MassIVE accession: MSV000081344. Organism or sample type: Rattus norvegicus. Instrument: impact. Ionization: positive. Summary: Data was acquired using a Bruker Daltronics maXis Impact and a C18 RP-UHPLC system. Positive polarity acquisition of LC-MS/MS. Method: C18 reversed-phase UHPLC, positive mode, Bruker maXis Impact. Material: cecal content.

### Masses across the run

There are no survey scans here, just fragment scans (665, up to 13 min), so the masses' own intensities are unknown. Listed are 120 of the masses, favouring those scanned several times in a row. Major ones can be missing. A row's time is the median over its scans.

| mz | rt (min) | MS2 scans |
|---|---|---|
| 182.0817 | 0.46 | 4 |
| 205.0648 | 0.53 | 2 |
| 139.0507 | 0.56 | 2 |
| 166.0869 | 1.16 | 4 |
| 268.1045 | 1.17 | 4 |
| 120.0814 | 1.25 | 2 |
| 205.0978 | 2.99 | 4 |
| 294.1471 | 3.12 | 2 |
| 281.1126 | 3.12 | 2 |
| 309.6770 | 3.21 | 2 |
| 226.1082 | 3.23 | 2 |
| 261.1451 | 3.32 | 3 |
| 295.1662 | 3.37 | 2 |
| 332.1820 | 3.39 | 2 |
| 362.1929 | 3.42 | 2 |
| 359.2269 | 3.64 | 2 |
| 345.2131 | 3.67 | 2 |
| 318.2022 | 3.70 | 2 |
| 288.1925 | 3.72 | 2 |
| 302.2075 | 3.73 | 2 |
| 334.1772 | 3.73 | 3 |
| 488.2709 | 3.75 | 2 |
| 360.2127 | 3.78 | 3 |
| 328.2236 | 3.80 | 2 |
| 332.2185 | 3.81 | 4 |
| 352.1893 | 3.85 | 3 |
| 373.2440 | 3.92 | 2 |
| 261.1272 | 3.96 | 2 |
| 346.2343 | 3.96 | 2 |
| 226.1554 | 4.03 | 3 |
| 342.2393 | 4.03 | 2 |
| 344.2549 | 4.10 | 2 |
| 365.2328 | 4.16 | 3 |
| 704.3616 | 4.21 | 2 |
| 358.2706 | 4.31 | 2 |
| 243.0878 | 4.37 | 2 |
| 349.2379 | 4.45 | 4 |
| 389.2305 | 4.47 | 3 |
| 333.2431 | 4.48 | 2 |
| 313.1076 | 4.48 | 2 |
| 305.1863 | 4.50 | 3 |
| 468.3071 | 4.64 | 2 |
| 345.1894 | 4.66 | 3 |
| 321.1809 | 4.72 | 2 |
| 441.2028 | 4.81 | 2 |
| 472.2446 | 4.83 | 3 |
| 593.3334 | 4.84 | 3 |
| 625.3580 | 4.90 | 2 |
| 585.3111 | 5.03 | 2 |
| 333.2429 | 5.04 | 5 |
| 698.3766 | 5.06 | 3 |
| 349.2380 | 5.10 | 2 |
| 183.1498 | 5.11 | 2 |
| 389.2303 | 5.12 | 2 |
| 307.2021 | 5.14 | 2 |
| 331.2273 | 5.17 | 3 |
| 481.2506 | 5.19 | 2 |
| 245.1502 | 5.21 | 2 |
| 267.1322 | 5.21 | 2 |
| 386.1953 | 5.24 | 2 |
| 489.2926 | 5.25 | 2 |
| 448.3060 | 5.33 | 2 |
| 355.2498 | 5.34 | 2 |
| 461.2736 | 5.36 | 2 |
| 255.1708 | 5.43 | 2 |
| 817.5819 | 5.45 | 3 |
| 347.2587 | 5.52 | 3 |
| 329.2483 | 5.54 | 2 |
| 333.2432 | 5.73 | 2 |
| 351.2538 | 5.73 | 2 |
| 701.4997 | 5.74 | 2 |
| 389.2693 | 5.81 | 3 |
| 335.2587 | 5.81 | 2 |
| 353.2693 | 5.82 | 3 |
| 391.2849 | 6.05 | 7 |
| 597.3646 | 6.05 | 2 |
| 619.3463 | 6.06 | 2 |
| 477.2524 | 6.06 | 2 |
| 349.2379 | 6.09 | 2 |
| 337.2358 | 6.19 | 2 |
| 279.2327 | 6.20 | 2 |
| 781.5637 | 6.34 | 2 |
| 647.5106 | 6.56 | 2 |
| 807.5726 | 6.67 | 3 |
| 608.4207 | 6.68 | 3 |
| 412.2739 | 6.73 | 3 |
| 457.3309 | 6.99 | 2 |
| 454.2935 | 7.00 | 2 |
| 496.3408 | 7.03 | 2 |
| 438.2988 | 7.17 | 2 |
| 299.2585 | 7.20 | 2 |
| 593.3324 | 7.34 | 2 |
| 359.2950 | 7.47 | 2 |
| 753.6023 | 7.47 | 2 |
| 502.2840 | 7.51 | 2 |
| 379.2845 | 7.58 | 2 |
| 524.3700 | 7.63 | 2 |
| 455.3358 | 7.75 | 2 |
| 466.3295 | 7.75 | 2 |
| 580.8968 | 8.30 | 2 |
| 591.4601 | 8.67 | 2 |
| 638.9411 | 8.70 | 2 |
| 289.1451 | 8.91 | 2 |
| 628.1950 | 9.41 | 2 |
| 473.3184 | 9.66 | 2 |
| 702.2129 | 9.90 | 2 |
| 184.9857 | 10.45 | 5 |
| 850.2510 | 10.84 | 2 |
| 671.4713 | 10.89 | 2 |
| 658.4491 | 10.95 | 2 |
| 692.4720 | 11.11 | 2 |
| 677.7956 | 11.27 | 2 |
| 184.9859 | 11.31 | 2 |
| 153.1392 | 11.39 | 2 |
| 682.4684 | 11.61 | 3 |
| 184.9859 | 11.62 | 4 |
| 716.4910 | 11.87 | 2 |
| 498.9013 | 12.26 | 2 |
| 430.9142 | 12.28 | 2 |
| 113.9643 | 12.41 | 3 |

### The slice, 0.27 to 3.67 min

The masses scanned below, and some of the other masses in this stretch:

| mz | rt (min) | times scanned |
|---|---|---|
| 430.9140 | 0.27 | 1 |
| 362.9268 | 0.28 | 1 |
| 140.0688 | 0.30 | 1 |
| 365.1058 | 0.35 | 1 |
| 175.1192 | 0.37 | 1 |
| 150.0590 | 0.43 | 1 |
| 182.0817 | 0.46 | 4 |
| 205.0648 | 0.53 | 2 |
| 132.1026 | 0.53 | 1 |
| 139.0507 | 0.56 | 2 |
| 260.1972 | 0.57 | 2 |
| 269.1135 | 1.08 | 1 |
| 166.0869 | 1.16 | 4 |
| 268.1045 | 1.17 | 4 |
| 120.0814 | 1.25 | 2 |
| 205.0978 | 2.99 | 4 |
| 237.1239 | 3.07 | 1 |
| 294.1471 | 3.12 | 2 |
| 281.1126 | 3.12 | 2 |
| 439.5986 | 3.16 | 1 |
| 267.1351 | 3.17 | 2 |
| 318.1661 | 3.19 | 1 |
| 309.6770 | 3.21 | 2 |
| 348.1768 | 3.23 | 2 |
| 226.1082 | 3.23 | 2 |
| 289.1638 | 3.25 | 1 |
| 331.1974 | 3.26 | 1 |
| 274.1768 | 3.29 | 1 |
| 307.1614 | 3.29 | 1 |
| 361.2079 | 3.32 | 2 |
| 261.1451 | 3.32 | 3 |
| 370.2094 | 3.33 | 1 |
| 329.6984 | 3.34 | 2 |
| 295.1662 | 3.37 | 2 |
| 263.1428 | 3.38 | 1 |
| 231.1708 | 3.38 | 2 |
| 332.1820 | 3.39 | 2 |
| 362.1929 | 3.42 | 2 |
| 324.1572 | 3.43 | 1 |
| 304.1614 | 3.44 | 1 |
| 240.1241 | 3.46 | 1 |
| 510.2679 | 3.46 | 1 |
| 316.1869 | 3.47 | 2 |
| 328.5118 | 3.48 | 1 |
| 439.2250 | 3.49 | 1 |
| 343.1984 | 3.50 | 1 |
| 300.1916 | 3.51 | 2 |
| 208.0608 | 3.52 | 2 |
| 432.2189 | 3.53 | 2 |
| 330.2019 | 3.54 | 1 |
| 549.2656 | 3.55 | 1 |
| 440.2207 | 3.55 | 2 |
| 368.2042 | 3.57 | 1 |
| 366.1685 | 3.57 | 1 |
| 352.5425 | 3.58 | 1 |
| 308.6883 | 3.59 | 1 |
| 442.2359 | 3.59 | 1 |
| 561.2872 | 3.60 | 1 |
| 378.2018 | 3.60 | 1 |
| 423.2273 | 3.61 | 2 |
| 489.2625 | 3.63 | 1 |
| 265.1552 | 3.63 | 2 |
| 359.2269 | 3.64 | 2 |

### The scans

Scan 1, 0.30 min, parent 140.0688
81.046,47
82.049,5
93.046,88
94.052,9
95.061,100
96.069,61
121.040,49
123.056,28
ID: Fragments with one fitting formula: 95.061 C5H7N2+.

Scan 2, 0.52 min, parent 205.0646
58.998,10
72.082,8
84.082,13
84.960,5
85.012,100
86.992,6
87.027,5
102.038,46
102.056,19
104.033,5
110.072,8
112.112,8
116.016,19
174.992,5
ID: Ion C7H13N2O3S+, likely [M+H]+ of C7H12N2O3S; structure open. Class: Carboxylic acids and derivatives. This scan alone may not settle the call.
Candidates for C7H12N2O3S [M+H]+, with the chance of each: 0.22 2-[(2-methyl-1,3-thiazolidine-4-carbonyl)amino]acetic acid, CC1NC(C(=O)NCC(=O)O)CS1; 0.04 C=CSCC(N)C(=O)NCC(=O)O (in silico); 0.74 none of these
Peak assignments: 116.016 C4H6NOS+ (loss of C3H7NO2); 102.056 C4H8NO2+ (loss of C3H5NOS); 102.038 C4H8NS+ (loss of C3H5NO3); 87.027 C4H7S+ (loss of C3H6N2O3); 85.012 C4H5S+ (loss of C3H8N2O3); 84.082 C5H10N+ (loss of C2H3NO3S)

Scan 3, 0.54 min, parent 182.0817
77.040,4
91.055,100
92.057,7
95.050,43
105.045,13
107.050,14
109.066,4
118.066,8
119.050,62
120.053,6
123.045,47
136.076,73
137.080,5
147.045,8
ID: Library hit: Tyrosine; C9H11NO3; [M+H]+; NC(Cc1ccc(O)cc1)C(=O)O. Compound class: Carboxylic acids and derivatives.
Peak assignments: 147.045 C9H7O2+ (loss of H2O + NH3); 136.076 C8H10NO+ tyrosine immonium; 123.045 C7H7O2+ (loss of C2H5NO); 119.050 C8H7O+ (loss of CH5NO2); 118.066 C8H8N+ (loss of CH2O2 + H2O); 109.066 C7H9O+ from *Cc1ccc(O)cc1; 107.050 C7H7O+ hydroxybenzyl; 95.050 C6H7O+ from *c1ccc(O)cc1; 91.055 C7H7+ benzyl/tropylium

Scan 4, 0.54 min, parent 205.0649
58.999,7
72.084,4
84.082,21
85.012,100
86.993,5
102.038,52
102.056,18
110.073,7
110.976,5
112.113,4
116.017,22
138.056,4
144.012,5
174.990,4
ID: Ion C7H13N2O3S+, likely [M+H]+ of C7H12N2O3S; structure open. Class: Carboxylic acids and derivatives. This scan alone may not settle the call.
Candidates for C7H12N2O3S [M+H]+, with the chance of each: 0.22 2-[(2-methyl-1,3-thiazolidine-4-carbonyl)amino]acetic acid, CC1NC(C(=O)NCC(=O)O)CS1; 0.04 C=CSCC(N)C(=O)NCC(=O)O (in silico); 0.74 none of these
Peak assignments: 144.012 C5H6NO2S+ (loss of C2H7NO); 138.056 C7H8NO2+; 116.017 C4H6NOS+ (loss of C3H7NO2); 102.056 C4H8NO2+ (loss of C3H5NOS); 102.038 C4H8NS+ (loss of C3H5NO3); 85.012 C4H5S+ (loss of C3H8N2O3)

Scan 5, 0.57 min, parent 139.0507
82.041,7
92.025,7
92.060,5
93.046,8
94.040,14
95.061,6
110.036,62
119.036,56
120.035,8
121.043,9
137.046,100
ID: Ion C6H7N2O2+, likely [M+H]+ of C6H6N2O2; structure open. Some main peaks are unassigned, so the spectrum may be mixed.

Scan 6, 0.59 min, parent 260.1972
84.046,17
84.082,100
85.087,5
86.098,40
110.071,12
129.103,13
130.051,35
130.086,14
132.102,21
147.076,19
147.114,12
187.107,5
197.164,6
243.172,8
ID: Ion C12H26N3O3+, likely [M+H]+ of C12H25N3O3; structure open. Class: Carboxylic acids and derivatives.
Candidates for C12H25N3O3 [M+H]+, with the chance of each: 0.09 Lysyl-Isoleucine, CCC(C)C(NC(=O)C(N)CCCCN)C(=O)O; 0.05 isoleucyl-lysine, CCC(C)C(N)C(=O)NC(CCCCN)C(=O)O; 0.05 H-Lys-Leu-OH, CC(C)CC(NC(=O)C(N)CCCCN)C(=O)O; 0.03 6-amino-2-(2-aminohexanoylamino)hexanoic acid, CCCCC(N)C(=O)NC(CCCCN)C(=O)O; 0.78 none of these
Peak assignments: 243.172 C12H23N2O3+ (loss of NH3); 147.114 C6H15N2O2+ (loss of C6H11NO); 132.102 C6H14NO2+ (loss of C6H12N2O); 130.086 C6H12NO2+ (loss of C6H14N2O); 130.051 C5H8NO3+ (loss of C7H18N2); 129.103 C6H13N2O+ (loss of C6H13NO2); 110.071 C5H8N3+; 84.082 C5H10N+ (loss of C7H16N2O3)

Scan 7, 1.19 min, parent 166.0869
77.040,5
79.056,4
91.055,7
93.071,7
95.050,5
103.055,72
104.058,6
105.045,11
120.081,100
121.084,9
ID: C9H11NO2, seen as [M+H]+. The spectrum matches Phenylalanine, C(c1ccccc1)C(N)C(=O)O (MSI level 2). (Organic acids and derivatives > Carboxylic acids and derivatives).
Peak assignments: 120.081 C8H10N+ phenylalanine immonium; 103.055 C8H7+ (loss of CH5NO2); 95.050 C6H7O+ (loss of C3H5NO); 93.071 C7H9+ from *Cc1ccccc1; 91.055 C7H7+ benzyl/tropylium

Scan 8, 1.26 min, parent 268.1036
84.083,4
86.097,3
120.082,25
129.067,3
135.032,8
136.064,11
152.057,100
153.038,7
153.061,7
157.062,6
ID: [M+H]+ of C10H13N5O4; best candidate, uncertain: 2'-Deoxyguanosine, N=c1nc(O)c2ncn(C3CC(O)C(CO)O3)c2[nH]1. Class: Purine nucleosides.
Candidates for C10H13N5O4 [M+H]+, with the chance of each: 0.57 2'-Deoxyguanosine, N=c1nc(O)c2ncn(C3CC(O)C(CO)O3)c2[nH]1; 0.04 Nc1nc(=O)c2ncn(C3OC(CO)CC3O)c2[nH]1; 0.39 none of these
Peak assignments: 157.062 C6H9N2O3+ (loss of C4H5N3O); 152.057 C5H6N5O+ (loss of C5H8O3); 136.064 C7H8N2O+•; 120.082 C8H10N+ (loss of C2H4N4O4)

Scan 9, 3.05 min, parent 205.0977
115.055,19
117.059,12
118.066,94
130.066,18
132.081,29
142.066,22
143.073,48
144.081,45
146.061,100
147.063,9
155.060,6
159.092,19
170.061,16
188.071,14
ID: [M+H]+, C11H12N2O2, NC(Cc1c[nH]c2ccccc12)C(=O)O, Tryptophan [level 2]. (Organoheterocyclic compounds / Indoles and derivatives).
Peak assignments: 188.071 C11H10NO2+ (loss of NH3); 170.061 C11H8NO+ (loss of H2O + NH3); 159.092 C10H11N2+ tryptophan immonium; 146.061 C9H8NO+ (loss of C2H5NO); 144.081 C10H10N+ (loss of CH3NO2); 143.073 C10H9N+•; 142.066 C10H8N+ (loss of CH5NO2); 132.081 C9H10N+ from *Cc1c[nH]c2ccccc12; 130.066 C9H8N+ indolylmethyl (quinolinium); 118.066 C8H8N+ from *c1c[nH]c2ccccc12; 115.055 C9H7+ (loss of C2H6N2O2)

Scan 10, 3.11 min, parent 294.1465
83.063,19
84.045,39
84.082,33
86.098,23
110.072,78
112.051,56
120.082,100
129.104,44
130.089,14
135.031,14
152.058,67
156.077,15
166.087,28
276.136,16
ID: Likely Gln-Phe, NC(=O)CCC(N)C(=O)NC(Cc1ccccc1)C(=O)O or a close isomer (C14H19N3O4, [M+H]+). Class: Carboxylic acids and derivatives.
Peak assignments: 276.136 C14H18N3O3+ (loss of H2O); 166.087 C9H12NO2+ (loss of C5H8N2O2); 156.077 C6H10N3O2+ (loss of C8H10O2); 152.058 C7H8N2O2+•; 135.031 C7H5NO2+•; 120.082 C8H10N+ (loss of C6H10N2O4); 112.051 C4H6N3O+ (loss of C10H14O3); 110.072 C5H8N3+ (loss of C9H12O4); 84.082 C5H10N+; 84.045 C4H6NO+

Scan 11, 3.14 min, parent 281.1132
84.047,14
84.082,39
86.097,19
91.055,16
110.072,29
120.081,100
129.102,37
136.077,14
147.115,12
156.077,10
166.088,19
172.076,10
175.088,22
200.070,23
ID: Likely Asp-Phe, NC(CC(=O)O)C(=O)NC(Cc1ccccc1)C(=O)O or a close isomer (C13H16N2O5, [M+H]+). Class: Carboxylic acids and derivatives.
Peak assignments: 175.088 C10H11N2O+ (loss of C3H6O4); 172.076 C11H10NO+ (loss of C2H7NO4); 136.077 C8H10NO+ (loss of C5H7NO4); 129.102 C6H13N2O+ (loss of C7H4O4); 120.081 C8H10N+ (loss of C5H7NO5); 91.055 C7H7+ (loss of C6H10N2O5); 86.097 C5H12N+ (loss of C8H5NO5); 84.082 C5H10N+ (loss of C8H7NO5)

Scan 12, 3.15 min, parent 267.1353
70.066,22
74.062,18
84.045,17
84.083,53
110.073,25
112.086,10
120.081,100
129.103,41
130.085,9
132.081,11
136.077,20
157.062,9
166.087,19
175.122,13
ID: Ion formula probably C13H19N2O4+.
Peak assignments: 166.087 C9H12NO2+ (loss of C4H7NO2); 157.062 C6H9N2O3+ (loss of C7H10O); 136.077 C8H10NO+ (loss of C5H9NO3); 132.081 C9H10N+ (loss of C4H9NO4); 129.103 C6H13N2O+ (loss of C7H6O3); 120.081 C8H10N+ (loss of C5H9NO4); 84.045 C4H6NO+ (loss of C9H13NO3); 70.066 C4H8N+ (loss of C9H11NO4)

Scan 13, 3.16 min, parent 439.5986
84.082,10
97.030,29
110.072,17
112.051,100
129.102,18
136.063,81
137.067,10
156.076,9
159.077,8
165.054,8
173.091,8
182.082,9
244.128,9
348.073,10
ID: Fragments with one fitting formula: 159.077 C6H11N2O3+, 112.051 C4H6N3O+.

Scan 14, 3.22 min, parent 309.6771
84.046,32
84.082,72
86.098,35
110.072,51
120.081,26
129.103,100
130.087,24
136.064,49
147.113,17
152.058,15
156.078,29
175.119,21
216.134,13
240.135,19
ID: Fragments with one fitting formula: 84.082 C5H10N+, 84.046 C4H6NO+. Often a marker: 84.082 (lysine or pipecolate immonium), 84.046 (glutamate or glutamine fragment); isomers are possible.

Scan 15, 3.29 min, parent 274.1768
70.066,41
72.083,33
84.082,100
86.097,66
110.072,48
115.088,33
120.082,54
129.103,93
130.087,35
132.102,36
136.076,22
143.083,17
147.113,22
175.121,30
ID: Ion C12H24N3O4+, likely [M+H]+ of C12H23N3O4; structure open.
Peak assignments: 147.113 C6H15N2O2+ (loss of C6H9NO2); 143.083 C6H11N2O2+ (loss of C6H13NO2); 136.076 C8H10NO+; 132.102 C6H14NO2+ (loss of C6H10N2O2); 130.087 C6H12NO2+ (loss of C6H12N2O2); 129.103 C6H13N2O+ (loss of C6H11NO3); 120.082 C8H10N+; 115.088 C5H11N2O+ (loss of C7H13NO3); 110.072 C5H8N3+ (loss of C7H16O4); 86.097 C5H12N+ (loss of C7H12N2O4)

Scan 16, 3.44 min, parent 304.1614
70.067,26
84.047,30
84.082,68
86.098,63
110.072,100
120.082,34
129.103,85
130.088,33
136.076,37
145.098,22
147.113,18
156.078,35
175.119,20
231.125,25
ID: Neutral losses: C5H7NO3 to 175.119. Fragments with one fitting formula: 147.113 C6H15N2O2+, 129.103 C6H13N2O+, 110.072 C5H8N3+. Often a marker: 110.072 (histidine immonium); isomers are possible.

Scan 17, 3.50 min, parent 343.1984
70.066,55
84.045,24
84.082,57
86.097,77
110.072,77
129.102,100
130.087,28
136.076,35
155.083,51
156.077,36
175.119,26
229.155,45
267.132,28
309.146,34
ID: Ion formula probably C15H27N4O5+. This ion alone may not settle the call.
Peak assignments: 229.155 C11H21N2O3+ (loss of C4H6N2O2); 175.119 C6H15N4O2+ (loss of C9H12O3); 156.077 C6H10N3O2+ (loss of C9H17NO3); 155.083 C7H11N2O2+ (loss of C8H16N2O3); 136.076 C8H10NO+; 130.087 C6H12NO2+; 129.102 C6H13N2O+; 110.072 C5H8N3+; 86.097 C5H12N+; 84.045 C4H6NO+; 70.066 C4H8N+

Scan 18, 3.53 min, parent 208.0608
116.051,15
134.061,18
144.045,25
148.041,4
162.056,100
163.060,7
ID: Ion C10H10NO4+, likely [M+H]+ of C10H9NO4; structure open. Class: Indoles and derivatives.
Candidates for C10H9NO4 [M+H]+, with the chance of each: 0.14 2-(7-hydroxy-2-oxo-1,3-dihydroindol-3-yl)acetic acid, O=C(O)CC1C(=O)Nc2c(O)cccc21; 0.05 2-(6-hydroxy-2-oxo-1,3-dihydroindol-3-yl)acetic acid, O=C(O)CC1C(=O)Nc2cc(O)ccc21; 0.03 2-(5-hydroxy-2-oxo-1,3-dihydroindol-3-yl)acetic acid, O=C(O)CC1C(=O)Nc2ccc(O)cc21 (in silico); 0.78 none of these
Peak assignments: 162.056 C9H8NO2+ (loss of CH2O2); 144.045 C9H6NO+ (loss of CH2O2 + H2O); 134.061 C8H8NO+ (loss of C2H2O3); 116.051 C8H6N+ (loss of C2H4O4)

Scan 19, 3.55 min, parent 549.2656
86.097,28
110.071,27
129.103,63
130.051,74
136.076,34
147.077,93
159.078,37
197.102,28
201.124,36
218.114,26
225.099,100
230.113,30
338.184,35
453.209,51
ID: Fragments with one fitting formula: 147.077 C5H11N2O3+, 130.051 C5H8NO3+, 110.071 C5H8N3+, 86.097 C5H12N+. Often a marker: 110.071 (histidine immonium), 86.097 (leucine or isoleucine immonium); isomers are possible.

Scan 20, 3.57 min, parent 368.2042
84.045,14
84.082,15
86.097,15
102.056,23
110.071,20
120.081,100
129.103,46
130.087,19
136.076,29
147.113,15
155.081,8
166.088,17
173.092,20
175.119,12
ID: Fragments with one fitting formula: 173.092 C7H13N2O3+, 147.113 C6H15N2O2+, 130.087 C6H12NO2+, 129.103 C6H13N2O+, 120.081 C8H10N+, 110.071 C5H8N3+, 102.056 C4H8NO2+, 86.097 C5H12N+, 84.045 C4H6NO+. Often a marker: 120.081 (phenylalanine immonium), 110.071 (histidine immonium), 86.097 (leucine or isoleucine immonium); isomers are possible.

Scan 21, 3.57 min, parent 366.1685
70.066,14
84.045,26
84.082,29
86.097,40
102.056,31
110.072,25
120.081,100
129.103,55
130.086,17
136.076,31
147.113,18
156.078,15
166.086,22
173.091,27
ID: Ion formula probably C17H24N3O6+. This scan alone may not settle the call.
Peak assignments: 166.086 C9H12NO2+; 156.078 C6H10N3O2+; 147.113 C6H15N2O2+; 136.076 C8H10NO+; 130.086 C6H12NO2+; 129.103 C6H13N2O+; 120.081 C8H10N+; 110.072 C5H8N3+; 102.056 C4H8NO2+; 86.097 C5H12N+; 84.082 C5H10N+; 84.045 C4H6NO+; 70.066 C4H8N+

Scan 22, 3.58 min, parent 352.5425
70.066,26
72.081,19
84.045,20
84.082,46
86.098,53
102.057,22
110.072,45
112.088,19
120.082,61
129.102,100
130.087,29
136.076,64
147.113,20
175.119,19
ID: Fragments with one fitting formula: 147.113 C6H15N2O2+, 136.076 C8H10NO+, 120.082 C8H10N+, 86.098 C5H12N+, 84.082 C5H10N+, 84.045 C4H6NO+, 72.081 C4H10N+. Often a marker: 136.076 (tyrosine immonium), 120.082 (phenylalanine immonium), 86.098 (leucine or isoleucine immonium); isomers are possible.

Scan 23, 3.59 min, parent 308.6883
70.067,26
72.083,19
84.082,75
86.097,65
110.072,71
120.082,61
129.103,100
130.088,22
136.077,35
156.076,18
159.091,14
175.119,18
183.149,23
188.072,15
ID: Fragments with one fitting formula: 86.097 C5H12N+. Often a marker: 86.097 (leucine or isoleucine immonium); isomers are possible.

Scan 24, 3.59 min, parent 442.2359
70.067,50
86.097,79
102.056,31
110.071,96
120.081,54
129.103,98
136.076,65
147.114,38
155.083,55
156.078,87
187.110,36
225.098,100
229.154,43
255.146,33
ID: Fragments with one fitting formula: 147.114 C6H15N2O2+, 129.103 C6H13N2O+, 120.081 C8H10N+, 110.071 C5H8N3+, 102.056 C4H8NO2+, 86.097 C5H12N+. Often a marker: 120.081 (phenylalanine immonium), 110.071 (histidine immonium); isomers are possible.

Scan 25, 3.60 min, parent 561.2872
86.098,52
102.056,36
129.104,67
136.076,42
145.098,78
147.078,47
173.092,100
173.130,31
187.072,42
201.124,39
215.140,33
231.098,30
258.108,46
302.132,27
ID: Fragments with one fitting formula: 173.092 C7H13N2O3+, 145.098 C6H13N2O2+, 136.076 C8H10NO+, 102.056 C4H8NO2+. Often a marker: 136.076 (tyrosine immonium); isomers are possible.

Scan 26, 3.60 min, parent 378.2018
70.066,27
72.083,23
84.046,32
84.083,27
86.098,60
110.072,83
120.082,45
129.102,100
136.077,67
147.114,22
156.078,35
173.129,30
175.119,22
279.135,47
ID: Fragments with one fitting formula: 136.077 C8H10NO+, 120.082 C8H10N+, 110.072 C5H8N3+, 84.046 C4H6NO+, 70.066 C4H8N+. Often a marker: 136.077 (tyrosine immonium), 120.082 (phenylalanine immonium), 110.072 (histidine immonium); isomers are possible.

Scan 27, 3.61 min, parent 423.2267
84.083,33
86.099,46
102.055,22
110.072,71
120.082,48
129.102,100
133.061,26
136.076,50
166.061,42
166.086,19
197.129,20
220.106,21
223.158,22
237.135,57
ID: Fragments with one fitting formula: 136.076 C8H10NO+, 120.082 C8H10N+, 102.055 C4H8NO2+. Often a marker: 136.076 (tyrosine immonium), 120.082 (phenylalanine immonium); isomers are possible.

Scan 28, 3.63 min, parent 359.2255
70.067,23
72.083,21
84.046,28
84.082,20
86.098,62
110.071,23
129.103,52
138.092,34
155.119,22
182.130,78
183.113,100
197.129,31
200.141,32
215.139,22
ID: Fragments with one fitting formula: 155.119 C8H15N2O+, 129.103 C6H13N2O+, 110.071 C5H8N3+, 84.082 C5H10N+. Often a marker: 110.071 (histidine immonium), 84.082 (lysine or pipecolate immonium); isomers are possible.

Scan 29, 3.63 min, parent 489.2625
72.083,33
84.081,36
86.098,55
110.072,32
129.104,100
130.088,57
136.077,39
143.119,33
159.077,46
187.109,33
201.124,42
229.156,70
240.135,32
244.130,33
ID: Fragments with one fitting formula: 159.077 C6H11N2O3+, 143.119 C7H15N2O+, 129.104 C6H13N2O+, 110.072 C5H8N3+, 84.081 C5H10N+. Often a marker: 110.072 (histidine immonium), 84.081 (lysine or pipecolate immonium); isomers are possible.

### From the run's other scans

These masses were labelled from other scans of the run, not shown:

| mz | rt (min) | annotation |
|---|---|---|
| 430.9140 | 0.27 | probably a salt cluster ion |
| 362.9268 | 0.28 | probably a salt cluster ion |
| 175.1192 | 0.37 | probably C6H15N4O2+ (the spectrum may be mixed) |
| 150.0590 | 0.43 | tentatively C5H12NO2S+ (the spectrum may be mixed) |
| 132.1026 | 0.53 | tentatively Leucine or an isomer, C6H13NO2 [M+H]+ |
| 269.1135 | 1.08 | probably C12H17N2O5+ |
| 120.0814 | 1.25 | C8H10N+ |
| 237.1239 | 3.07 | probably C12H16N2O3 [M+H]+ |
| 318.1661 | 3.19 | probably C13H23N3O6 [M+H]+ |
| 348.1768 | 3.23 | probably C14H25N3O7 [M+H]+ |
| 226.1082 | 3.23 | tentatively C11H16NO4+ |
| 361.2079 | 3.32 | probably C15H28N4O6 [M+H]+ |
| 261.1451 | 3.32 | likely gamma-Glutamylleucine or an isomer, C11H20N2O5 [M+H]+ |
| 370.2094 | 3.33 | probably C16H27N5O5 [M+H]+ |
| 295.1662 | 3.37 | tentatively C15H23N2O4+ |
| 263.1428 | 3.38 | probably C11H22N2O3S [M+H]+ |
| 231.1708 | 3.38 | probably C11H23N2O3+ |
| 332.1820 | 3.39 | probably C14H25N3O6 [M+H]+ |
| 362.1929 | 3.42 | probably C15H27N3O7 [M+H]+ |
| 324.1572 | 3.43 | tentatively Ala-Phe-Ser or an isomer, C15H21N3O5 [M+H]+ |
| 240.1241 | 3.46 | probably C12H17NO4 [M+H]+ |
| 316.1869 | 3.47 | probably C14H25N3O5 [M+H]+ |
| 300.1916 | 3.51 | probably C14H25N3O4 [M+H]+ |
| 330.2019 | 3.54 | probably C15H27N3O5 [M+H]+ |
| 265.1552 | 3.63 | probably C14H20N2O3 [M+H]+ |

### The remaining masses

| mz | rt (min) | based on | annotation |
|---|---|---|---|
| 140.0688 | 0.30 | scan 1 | unlabelled |
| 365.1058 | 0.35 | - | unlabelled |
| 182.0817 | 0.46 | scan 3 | putatively Tyrosine, C9H11NO3 [M+H]+ |
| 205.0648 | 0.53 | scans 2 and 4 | probably C7H12N2O3S [M+H]+ |
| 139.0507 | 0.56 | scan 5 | probably C6H6N2O2 [M+H]+ (the spectrum may be mixed) |
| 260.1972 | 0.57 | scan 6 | probably C12H25N3O3 [M+H]+ |
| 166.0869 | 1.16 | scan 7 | putatively Phenylalanine, C9H11NO2 [M+H]+ |
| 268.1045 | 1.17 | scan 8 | tentatively 2'-Deoxyguanosine, C10H13N5O4 [M+H]+ |
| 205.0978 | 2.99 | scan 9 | putatively Tryptophan, C11H12N2O2 [M+H]+ |
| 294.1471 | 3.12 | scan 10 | likely Gln-Phe or an isomer, C14H19N3O4 [M+H]+ |
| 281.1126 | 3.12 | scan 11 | likely Asp-Phe or an isomer, C13H16N2O5 [M+H]+ |
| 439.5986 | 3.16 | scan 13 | unlabelled |
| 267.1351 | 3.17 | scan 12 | tentatively C13H19N2O4+ |
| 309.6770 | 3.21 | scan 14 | unlabelled |
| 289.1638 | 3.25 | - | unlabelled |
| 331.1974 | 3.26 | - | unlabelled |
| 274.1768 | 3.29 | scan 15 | probably C12H23N3O4 [M+H]+ |
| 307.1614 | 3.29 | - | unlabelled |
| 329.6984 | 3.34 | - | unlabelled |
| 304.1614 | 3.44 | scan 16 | unlabelled |
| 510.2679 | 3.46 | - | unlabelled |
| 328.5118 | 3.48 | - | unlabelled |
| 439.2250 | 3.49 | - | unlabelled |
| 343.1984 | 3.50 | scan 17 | tentatively C15H27N4O5+ |
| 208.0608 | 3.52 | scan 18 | probably C10H9NO4 [M+H]+ |
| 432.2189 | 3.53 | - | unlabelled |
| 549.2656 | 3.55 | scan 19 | unlabelled |
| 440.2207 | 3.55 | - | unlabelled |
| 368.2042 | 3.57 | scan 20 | unlabelled |
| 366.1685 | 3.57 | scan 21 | tentatively C17H24N3O6+ |
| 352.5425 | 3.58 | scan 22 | unlabelled |
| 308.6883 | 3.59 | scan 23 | unlabelled |
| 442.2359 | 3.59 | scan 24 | unlabelled |
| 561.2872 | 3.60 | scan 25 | unlabelled |
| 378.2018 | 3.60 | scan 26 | unlabelled |
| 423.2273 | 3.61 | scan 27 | unlabelled |
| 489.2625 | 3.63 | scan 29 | unlabelled |
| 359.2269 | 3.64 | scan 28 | unlabelled |